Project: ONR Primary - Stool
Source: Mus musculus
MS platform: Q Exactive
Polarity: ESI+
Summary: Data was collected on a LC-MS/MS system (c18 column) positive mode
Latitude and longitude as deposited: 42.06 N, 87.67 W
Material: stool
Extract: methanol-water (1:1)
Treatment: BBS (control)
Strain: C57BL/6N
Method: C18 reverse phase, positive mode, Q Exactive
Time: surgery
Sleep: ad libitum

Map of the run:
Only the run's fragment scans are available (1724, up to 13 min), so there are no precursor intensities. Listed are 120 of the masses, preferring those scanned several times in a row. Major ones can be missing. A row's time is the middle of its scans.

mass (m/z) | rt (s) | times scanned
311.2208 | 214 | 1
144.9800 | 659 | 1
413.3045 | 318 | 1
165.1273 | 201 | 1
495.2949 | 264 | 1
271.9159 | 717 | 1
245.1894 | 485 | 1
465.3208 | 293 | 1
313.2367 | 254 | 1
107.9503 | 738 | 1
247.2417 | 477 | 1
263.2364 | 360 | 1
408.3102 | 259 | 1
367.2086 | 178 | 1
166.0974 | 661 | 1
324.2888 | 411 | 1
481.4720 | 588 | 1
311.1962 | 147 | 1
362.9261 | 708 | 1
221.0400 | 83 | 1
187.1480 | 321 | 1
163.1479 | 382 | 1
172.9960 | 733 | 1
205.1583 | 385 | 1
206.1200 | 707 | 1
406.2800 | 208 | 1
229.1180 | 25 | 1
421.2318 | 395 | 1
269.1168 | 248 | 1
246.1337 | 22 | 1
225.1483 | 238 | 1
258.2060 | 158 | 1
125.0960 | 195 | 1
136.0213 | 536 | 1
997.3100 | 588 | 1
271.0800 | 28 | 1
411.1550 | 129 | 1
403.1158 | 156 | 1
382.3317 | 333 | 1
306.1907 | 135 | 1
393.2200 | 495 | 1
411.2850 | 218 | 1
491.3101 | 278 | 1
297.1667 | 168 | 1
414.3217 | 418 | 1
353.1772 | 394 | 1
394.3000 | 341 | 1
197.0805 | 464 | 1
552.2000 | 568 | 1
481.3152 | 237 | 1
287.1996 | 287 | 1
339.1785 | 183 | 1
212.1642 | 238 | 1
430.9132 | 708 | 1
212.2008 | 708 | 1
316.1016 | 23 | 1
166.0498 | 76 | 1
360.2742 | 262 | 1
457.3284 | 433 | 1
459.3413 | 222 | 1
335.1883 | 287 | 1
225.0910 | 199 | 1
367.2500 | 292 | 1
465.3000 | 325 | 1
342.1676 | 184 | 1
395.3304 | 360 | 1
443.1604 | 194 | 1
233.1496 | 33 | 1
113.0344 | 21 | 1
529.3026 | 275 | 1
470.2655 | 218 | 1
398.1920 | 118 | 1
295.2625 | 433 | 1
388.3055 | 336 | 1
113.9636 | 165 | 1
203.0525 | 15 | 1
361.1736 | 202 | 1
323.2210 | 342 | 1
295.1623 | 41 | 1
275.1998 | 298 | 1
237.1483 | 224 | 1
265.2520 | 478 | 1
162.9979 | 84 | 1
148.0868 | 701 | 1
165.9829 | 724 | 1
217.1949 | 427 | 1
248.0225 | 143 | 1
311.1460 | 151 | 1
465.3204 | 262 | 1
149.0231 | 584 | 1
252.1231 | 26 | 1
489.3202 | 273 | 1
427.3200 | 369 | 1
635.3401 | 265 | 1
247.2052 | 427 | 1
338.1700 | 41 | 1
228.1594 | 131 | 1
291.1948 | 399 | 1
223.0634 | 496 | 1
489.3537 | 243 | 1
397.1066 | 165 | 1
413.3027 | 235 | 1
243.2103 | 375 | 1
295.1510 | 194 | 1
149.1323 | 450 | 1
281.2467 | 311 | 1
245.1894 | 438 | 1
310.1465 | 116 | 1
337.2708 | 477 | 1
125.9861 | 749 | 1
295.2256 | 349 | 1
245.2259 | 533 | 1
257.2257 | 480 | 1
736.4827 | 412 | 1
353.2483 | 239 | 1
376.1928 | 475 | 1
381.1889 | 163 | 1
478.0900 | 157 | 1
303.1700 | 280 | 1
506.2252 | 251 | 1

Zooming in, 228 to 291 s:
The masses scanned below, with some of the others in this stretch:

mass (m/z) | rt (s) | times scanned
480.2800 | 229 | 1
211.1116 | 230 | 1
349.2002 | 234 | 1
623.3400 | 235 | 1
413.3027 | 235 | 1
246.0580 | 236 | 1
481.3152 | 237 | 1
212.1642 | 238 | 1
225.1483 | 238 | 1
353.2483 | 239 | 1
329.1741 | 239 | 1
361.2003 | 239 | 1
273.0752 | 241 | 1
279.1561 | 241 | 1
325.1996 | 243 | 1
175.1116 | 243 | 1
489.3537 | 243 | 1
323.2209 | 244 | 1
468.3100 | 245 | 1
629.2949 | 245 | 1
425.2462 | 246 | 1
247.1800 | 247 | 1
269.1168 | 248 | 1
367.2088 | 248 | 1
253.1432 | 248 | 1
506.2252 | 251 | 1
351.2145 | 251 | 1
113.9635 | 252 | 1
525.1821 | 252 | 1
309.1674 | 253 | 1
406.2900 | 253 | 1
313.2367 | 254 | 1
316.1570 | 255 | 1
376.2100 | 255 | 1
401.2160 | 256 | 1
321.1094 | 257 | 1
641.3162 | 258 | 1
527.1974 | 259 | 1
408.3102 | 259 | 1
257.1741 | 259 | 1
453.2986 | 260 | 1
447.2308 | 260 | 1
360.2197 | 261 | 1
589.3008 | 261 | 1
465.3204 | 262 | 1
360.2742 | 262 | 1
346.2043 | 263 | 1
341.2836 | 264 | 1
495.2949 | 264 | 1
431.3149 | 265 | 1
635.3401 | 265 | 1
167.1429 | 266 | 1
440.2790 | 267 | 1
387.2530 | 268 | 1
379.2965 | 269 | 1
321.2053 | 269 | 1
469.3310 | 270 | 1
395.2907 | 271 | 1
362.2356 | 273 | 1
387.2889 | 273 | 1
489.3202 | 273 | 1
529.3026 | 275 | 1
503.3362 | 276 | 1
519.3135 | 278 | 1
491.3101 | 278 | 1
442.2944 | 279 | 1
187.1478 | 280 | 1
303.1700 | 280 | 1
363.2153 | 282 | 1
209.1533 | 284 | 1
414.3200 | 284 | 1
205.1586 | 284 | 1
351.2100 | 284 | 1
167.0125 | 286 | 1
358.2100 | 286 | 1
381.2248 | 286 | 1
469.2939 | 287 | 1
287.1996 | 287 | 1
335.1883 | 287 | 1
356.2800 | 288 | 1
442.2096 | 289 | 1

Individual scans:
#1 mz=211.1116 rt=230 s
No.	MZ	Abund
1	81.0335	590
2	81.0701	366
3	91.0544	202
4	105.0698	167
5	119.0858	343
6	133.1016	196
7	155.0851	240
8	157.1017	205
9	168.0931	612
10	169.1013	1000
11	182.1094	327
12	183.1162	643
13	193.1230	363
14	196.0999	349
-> Formula only (level 4): ion C15H15O+; adduct uncertain.

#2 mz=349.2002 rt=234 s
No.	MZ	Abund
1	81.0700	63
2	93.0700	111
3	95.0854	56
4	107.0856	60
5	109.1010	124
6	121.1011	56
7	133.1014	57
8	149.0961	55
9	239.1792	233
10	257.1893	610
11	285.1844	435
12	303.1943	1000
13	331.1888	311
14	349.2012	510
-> Likely formula C20H28O5 ([M+H]+, ion C20H29O5+). Estimated probability 0.93.
Candidates for C20H28O5 [M+H]+, with the chance of each: Gibberellin A53, C=C1CC23CC1(O)CCC2C1(C)CCCC(C)(C(=O)O)C1C3C(=O)O, p=14% | C=C1C(=O)OC23CCC4C(C)(C(=O)O)CCCC4(C)C2CCC1(O)C3, p=9% | not listed, p=77%

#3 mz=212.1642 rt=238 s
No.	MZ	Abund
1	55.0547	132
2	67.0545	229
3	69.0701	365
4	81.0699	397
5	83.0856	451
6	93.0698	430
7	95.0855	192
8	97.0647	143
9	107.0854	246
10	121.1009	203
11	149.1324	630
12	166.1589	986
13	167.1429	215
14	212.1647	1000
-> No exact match. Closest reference: Dodecanedioic acid, O=C(O)CCCCCCCCCCC(=O)O ([M+H-H2O]+ 213.1485), shifted by -0.9840 (+HN -O). Ion formula C12H22NO2+. Probably O replaced by NH (such as acid to amide); the site is not known. The formula is firmer than the structure.

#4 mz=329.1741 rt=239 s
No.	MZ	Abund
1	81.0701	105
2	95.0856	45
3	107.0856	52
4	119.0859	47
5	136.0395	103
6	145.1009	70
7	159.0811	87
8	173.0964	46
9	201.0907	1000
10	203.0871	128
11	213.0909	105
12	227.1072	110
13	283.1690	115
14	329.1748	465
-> Likely formula C20H24O4 ([M+H]+, ion C20H25O4+). Estimated probability 0.84.
Candidates for C20H24O4 [M+H]+, with the chance of each: CC1OC(=O)c2cc3c(cc21)CCC1C(C)(C(=O)O)CCCC31C, p=10% | not listed, p=90%

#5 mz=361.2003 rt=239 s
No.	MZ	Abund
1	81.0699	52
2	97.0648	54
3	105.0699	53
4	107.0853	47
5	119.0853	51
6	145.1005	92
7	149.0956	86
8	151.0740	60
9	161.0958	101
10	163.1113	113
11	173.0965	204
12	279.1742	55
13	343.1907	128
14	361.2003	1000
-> Composition C21H29O5+; not identified further. Estimated probability 1.00.

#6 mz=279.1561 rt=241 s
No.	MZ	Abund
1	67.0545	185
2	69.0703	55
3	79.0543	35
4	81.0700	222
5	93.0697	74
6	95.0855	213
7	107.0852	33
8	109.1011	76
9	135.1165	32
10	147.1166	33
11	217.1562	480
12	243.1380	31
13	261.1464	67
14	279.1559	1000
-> Likely formula C14H24O4 ([M+Na]+, ion C14H24NaO4+). Estimated probability 0.97.

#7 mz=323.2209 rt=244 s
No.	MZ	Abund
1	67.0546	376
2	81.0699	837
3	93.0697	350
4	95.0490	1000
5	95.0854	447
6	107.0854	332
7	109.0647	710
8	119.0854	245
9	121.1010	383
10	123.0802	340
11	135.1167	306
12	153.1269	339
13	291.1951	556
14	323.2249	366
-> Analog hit: FA 18:3;O2 | [M+H-H2O]+ | delta +30.0106 | +CH2O. That gives C19H31O4+. The scaffold is a hypothesis.

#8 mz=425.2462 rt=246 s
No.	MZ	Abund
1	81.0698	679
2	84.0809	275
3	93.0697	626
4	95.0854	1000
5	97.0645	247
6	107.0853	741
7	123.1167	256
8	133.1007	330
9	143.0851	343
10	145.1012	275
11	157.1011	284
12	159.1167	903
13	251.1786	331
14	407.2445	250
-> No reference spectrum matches. Tentative formulas, best first: C22H37N2O4S+, score 0.48. By mass alone: 159.1167 C12H15+, 107.0853 C8H11+, 95.0854 C7H11+, 93.0697 C7H9+, 81.0698 C6H9+.

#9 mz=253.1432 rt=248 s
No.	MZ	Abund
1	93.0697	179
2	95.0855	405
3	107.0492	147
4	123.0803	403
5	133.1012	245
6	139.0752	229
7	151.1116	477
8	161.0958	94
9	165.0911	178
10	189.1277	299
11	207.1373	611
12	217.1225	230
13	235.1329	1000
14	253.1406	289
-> Likely formula C14H20O4 ([M+H]+, ion C14H21O4+). Estimated probability 0.91.

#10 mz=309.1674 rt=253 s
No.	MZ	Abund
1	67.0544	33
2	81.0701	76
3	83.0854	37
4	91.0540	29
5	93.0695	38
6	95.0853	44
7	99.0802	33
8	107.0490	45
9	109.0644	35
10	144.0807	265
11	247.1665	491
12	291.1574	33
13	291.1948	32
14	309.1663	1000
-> Likely formula C15H26O5 ([M+Na]+, ion C15H26NaO5+). Estimated probability 0.94.

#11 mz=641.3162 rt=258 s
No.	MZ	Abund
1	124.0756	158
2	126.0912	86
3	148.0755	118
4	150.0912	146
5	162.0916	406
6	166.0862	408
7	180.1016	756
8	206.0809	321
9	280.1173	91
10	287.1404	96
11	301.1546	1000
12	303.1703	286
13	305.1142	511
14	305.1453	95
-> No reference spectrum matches. No confident formula. By mass alone: 150.0912 C9H12NO+, 126.0912 C7H12NO+, 124.0756 C7H10NO+.

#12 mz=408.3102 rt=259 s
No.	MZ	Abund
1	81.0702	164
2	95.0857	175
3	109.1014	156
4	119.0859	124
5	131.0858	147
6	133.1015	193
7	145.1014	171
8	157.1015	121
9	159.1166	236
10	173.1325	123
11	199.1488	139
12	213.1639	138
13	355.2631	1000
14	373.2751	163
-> Formula C24H38O4, ion [M+NH4]+. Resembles 12-Ketolithocholic acid (C12CCC3CC(O)CCC3(C)C1CC(=O)C1(C)C(C(C)CCC(=O)O)CCC21) but not peak for peak; possibly an isomer.

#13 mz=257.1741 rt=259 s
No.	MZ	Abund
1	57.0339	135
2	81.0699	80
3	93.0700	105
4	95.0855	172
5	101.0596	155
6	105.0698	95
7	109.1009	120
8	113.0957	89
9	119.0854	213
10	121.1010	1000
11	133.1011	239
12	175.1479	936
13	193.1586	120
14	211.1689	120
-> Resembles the [M+H]+ spectrum of Dodecanedioic acid (O=C(O)CCCCCCCCCCC(=O)O, m/z 231.1591); the precursor differs by +C2H2. Likely C14H24O4, observed as [M+H]+. Treat the relationship as a lead only.

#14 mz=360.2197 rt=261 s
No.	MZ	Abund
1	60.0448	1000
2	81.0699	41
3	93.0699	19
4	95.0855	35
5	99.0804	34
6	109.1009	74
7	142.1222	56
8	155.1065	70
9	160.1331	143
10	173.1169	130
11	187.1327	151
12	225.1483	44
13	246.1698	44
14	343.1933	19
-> Best ion formula, uncertain: C18H34NO4S+. Estimated probability 0.74.

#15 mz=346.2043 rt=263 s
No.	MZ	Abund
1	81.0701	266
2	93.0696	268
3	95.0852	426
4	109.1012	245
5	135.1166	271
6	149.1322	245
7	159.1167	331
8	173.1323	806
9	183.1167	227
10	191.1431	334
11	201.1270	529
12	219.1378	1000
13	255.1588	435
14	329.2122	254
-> Precursor ion composition C17H32NO4S+; no structure assigned.

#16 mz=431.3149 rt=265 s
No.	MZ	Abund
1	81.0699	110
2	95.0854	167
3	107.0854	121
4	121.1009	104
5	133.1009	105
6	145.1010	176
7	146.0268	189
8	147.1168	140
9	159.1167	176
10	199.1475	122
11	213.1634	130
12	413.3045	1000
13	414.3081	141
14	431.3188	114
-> Level 2: C27H46O6 | [M+H-2H2O]+ | CC(CCCC(CO)C(=O)O)C1CCC2C3C(O)CC4CC(O)CCC4(C)C3CC(O)C12C

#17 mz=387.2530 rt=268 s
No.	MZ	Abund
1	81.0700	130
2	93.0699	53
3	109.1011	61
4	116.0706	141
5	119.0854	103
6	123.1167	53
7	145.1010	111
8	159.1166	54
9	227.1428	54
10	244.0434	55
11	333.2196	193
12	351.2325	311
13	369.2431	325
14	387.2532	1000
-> Composition C24H35O4+; not identified further. Estimated probability 0.99.

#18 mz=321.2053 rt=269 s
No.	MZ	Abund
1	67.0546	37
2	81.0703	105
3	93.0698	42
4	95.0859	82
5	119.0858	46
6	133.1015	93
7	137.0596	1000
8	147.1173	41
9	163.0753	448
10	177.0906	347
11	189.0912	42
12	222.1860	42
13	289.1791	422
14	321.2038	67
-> Composition C19H29O4+; not identified further. Estimated probability 0.99.

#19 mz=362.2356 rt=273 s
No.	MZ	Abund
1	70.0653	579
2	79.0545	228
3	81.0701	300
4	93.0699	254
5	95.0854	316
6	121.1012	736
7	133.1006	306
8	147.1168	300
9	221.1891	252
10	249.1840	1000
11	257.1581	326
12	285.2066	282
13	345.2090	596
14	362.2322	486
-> Best ion formula, uncertain: C18H36NO4S+. Estimated probability 0.78.

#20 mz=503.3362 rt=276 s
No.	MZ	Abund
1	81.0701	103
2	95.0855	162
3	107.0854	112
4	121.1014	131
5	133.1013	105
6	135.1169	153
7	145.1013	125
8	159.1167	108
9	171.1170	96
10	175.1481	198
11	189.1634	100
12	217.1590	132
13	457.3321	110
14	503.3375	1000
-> Precursor ion composition C30H47O6+; no structure assigned.

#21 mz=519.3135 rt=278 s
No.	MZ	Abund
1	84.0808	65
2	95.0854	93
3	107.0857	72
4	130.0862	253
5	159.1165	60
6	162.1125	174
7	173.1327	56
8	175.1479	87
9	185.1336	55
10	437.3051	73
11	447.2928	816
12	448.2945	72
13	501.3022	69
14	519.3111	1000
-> Likely formula C24H48O10 ([M+Na]+, ion C24H48NaO10+). Another ion of the same compound would help confirm this. Estimated probability 0.77.

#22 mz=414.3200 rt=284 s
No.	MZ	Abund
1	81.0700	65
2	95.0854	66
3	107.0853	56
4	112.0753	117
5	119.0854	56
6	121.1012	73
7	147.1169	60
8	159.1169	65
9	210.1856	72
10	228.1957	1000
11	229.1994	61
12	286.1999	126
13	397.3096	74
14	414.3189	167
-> Likely formula C23H43NO5 ([M+H]+, ion C23H44NO5+). This scan alone may not settle the call. Estimated probability 0.77.

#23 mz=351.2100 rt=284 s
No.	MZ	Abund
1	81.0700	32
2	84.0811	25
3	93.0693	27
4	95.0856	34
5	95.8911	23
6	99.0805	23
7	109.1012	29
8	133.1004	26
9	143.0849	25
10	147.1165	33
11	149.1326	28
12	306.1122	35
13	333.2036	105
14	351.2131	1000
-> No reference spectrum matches. No confident formula. By mass alone: 149.1326 C11H17+, 147.1165 C11H15+, 109.1012 C8H13+, 95.0856 C7H11+, 81.0700 C6H9+.

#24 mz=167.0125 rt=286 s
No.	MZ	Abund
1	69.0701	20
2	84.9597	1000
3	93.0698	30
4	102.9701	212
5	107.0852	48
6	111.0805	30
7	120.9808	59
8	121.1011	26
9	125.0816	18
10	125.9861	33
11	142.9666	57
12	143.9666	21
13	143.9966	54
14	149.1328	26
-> Reads as calcium adduct ion (CaC5H7N2O2+). Estimated probability 0.86.

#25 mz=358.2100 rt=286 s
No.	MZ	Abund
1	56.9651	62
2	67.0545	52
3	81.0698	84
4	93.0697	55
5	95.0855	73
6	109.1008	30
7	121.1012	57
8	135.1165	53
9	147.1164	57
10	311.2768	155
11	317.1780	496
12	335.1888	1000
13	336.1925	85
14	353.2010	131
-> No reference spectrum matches. No confident formula. By mass alone: 147.1164 C11H15+, 121.1012 C9H13+, 95.0855 C7H11+, 93.0697 C7H9+, 81.0698 C6H9+.

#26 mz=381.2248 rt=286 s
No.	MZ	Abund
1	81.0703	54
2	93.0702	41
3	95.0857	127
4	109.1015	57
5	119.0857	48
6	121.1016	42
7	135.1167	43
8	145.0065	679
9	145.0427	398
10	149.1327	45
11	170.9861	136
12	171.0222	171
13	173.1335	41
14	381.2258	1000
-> Best ion formula, uncertain: C19H34NaO6+. Another ion of the same compound would help confirm this.

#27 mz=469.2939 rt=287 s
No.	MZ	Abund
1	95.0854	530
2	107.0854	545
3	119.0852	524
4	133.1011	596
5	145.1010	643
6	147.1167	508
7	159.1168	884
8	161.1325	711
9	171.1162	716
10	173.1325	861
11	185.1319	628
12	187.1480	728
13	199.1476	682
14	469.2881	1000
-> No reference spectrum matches. No confident formula. By mass alone: 173.1325 C13H17+, 171.1162 C13H15+, 161.1325 C12H17+, 159.1168 C12H15+, 145.1010 C11H13+.

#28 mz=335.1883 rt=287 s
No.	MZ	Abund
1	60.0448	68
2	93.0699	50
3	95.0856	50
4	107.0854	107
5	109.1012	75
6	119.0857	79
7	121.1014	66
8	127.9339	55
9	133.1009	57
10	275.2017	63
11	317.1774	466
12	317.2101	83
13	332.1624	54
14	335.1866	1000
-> Best ion formula, uncertain: C19H28ClN2O+. This scan alone may not settle the call. Estimated probability 0.82.

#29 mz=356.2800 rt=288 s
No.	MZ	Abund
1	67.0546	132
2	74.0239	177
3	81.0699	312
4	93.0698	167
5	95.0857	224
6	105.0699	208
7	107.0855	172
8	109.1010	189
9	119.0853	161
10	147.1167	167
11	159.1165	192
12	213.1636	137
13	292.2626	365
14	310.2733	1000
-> Likely formula C20H37NO4 ([M+H]+, ion C20H38NO4+). This scan alone may not settle the call. Estimated probability 0.86.
Candidates for C20H37NO4 [M+H]+, with the chance of each: 18-(carboxymethylamino)octadec-9-enoic acid, O=C(O)CCCCCCCC=CCCCCCCCCNCC(=O)O, p=6% | NC(CCCCCCCCC=CCCCCCCCC(=O)O)C(=O)O (in silico), p=5% | not listed, p=89%

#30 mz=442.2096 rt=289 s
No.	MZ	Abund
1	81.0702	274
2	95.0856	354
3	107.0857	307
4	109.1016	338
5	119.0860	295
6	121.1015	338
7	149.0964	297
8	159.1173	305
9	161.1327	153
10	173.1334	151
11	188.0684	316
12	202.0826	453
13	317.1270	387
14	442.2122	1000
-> Best ion formula, uncertain: C25H29N3NaO3+. Estimated probability 0.54.

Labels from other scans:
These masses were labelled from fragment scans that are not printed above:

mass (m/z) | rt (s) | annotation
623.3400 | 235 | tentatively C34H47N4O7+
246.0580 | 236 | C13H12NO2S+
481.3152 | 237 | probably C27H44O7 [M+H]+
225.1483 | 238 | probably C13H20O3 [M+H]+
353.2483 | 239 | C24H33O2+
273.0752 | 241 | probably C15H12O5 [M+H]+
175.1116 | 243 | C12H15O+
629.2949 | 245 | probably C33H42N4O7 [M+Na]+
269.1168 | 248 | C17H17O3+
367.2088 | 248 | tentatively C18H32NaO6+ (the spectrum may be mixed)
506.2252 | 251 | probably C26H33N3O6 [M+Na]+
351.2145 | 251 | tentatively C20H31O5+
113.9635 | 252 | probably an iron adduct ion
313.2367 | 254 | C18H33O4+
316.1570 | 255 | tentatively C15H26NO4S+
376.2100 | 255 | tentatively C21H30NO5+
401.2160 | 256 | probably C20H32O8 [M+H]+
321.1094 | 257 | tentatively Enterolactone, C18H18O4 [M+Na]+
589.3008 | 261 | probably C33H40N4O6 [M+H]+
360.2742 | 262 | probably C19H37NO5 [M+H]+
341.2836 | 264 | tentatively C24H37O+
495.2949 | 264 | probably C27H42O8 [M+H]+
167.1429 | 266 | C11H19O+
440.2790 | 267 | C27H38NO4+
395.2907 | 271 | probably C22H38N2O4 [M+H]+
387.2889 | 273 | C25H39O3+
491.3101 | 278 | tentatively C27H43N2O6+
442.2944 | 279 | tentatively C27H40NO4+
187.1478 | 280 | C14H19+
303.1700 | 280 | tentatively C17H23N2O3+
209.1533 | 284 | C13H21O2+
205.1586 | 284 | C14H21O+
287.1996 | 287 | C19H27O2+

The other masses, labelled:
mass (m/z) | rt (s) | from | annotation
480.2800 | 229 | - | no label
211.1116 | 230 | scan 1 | C15H15O+
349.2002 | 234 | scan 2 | probably C20H28O5 [M+H]+
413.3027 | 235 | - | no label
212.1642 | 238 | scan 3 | C12H22NO2+
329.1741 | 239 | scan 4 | probably C20H24O4 [M+H]+
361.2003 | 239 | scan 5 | C21H29O5+
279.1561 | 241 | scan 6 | probably C14H24O4 [M+Na]+
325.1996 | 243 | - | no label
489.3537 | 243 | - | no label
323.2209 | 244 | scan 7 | C19H31O4+
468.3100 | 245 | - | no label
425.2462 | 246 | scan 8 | no label
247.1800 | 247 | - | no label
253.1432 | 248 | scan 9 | probably C14H20O4 [M+H]+
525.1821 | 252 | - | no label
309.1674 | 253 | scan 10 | probably C15H26O5 [M+Na]+
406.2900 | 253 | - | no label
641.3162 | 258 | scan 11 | no label
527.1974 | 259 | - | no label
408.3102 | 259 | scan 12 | tentatively 12-Ketolithocholic acid or an isomer, C24H38O4 [M+NH4]+
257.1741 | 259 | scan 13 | probably C14H24O4 [M+H]+
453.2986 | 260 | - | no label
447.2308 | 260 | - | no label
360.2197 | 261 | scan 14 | tentatively C18H34NO4S+
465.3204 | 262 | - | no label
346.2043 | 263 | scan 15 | C17H32NO4S+
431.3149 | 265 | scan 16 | putatively CC(CCCC(CO)C(=O)O)C1CCC2C3C(O)CC4CC(O)CCC4(C)C3CC(O)C12C, C27H46O6 [M+H-2H2O]+
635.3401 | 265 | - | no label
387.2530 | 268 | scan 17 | C24H35O4+
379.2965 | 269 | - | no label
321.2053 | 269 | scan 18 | C19H29O4+
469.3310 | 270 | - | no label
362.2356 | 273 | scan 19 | tentatively C18H36NO4S+
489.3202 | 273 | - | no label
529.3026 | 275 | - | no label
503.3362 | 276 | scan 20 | C30H47O6+
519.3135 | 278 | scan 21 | probably C24H48O10 [M+Na]+
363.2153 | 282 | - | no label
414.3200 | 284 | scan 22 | probably C23H43NO5 [M+H]+
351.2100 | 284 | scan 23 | no label
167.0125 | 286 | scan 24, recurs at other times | probably a calcium adduct ion (perhaps background, or a peak's tail)
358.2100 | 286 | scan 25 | no label
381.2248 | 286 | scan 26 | tentatively C19H34NaO6+
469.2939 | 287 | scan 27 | no label
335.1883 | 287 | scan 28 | tentatively C19H28ClN2O+
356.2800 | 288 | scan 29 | probably C20H37NO4 [M+H]+
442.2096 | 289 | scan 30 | tentatively C25H29N3NaO3+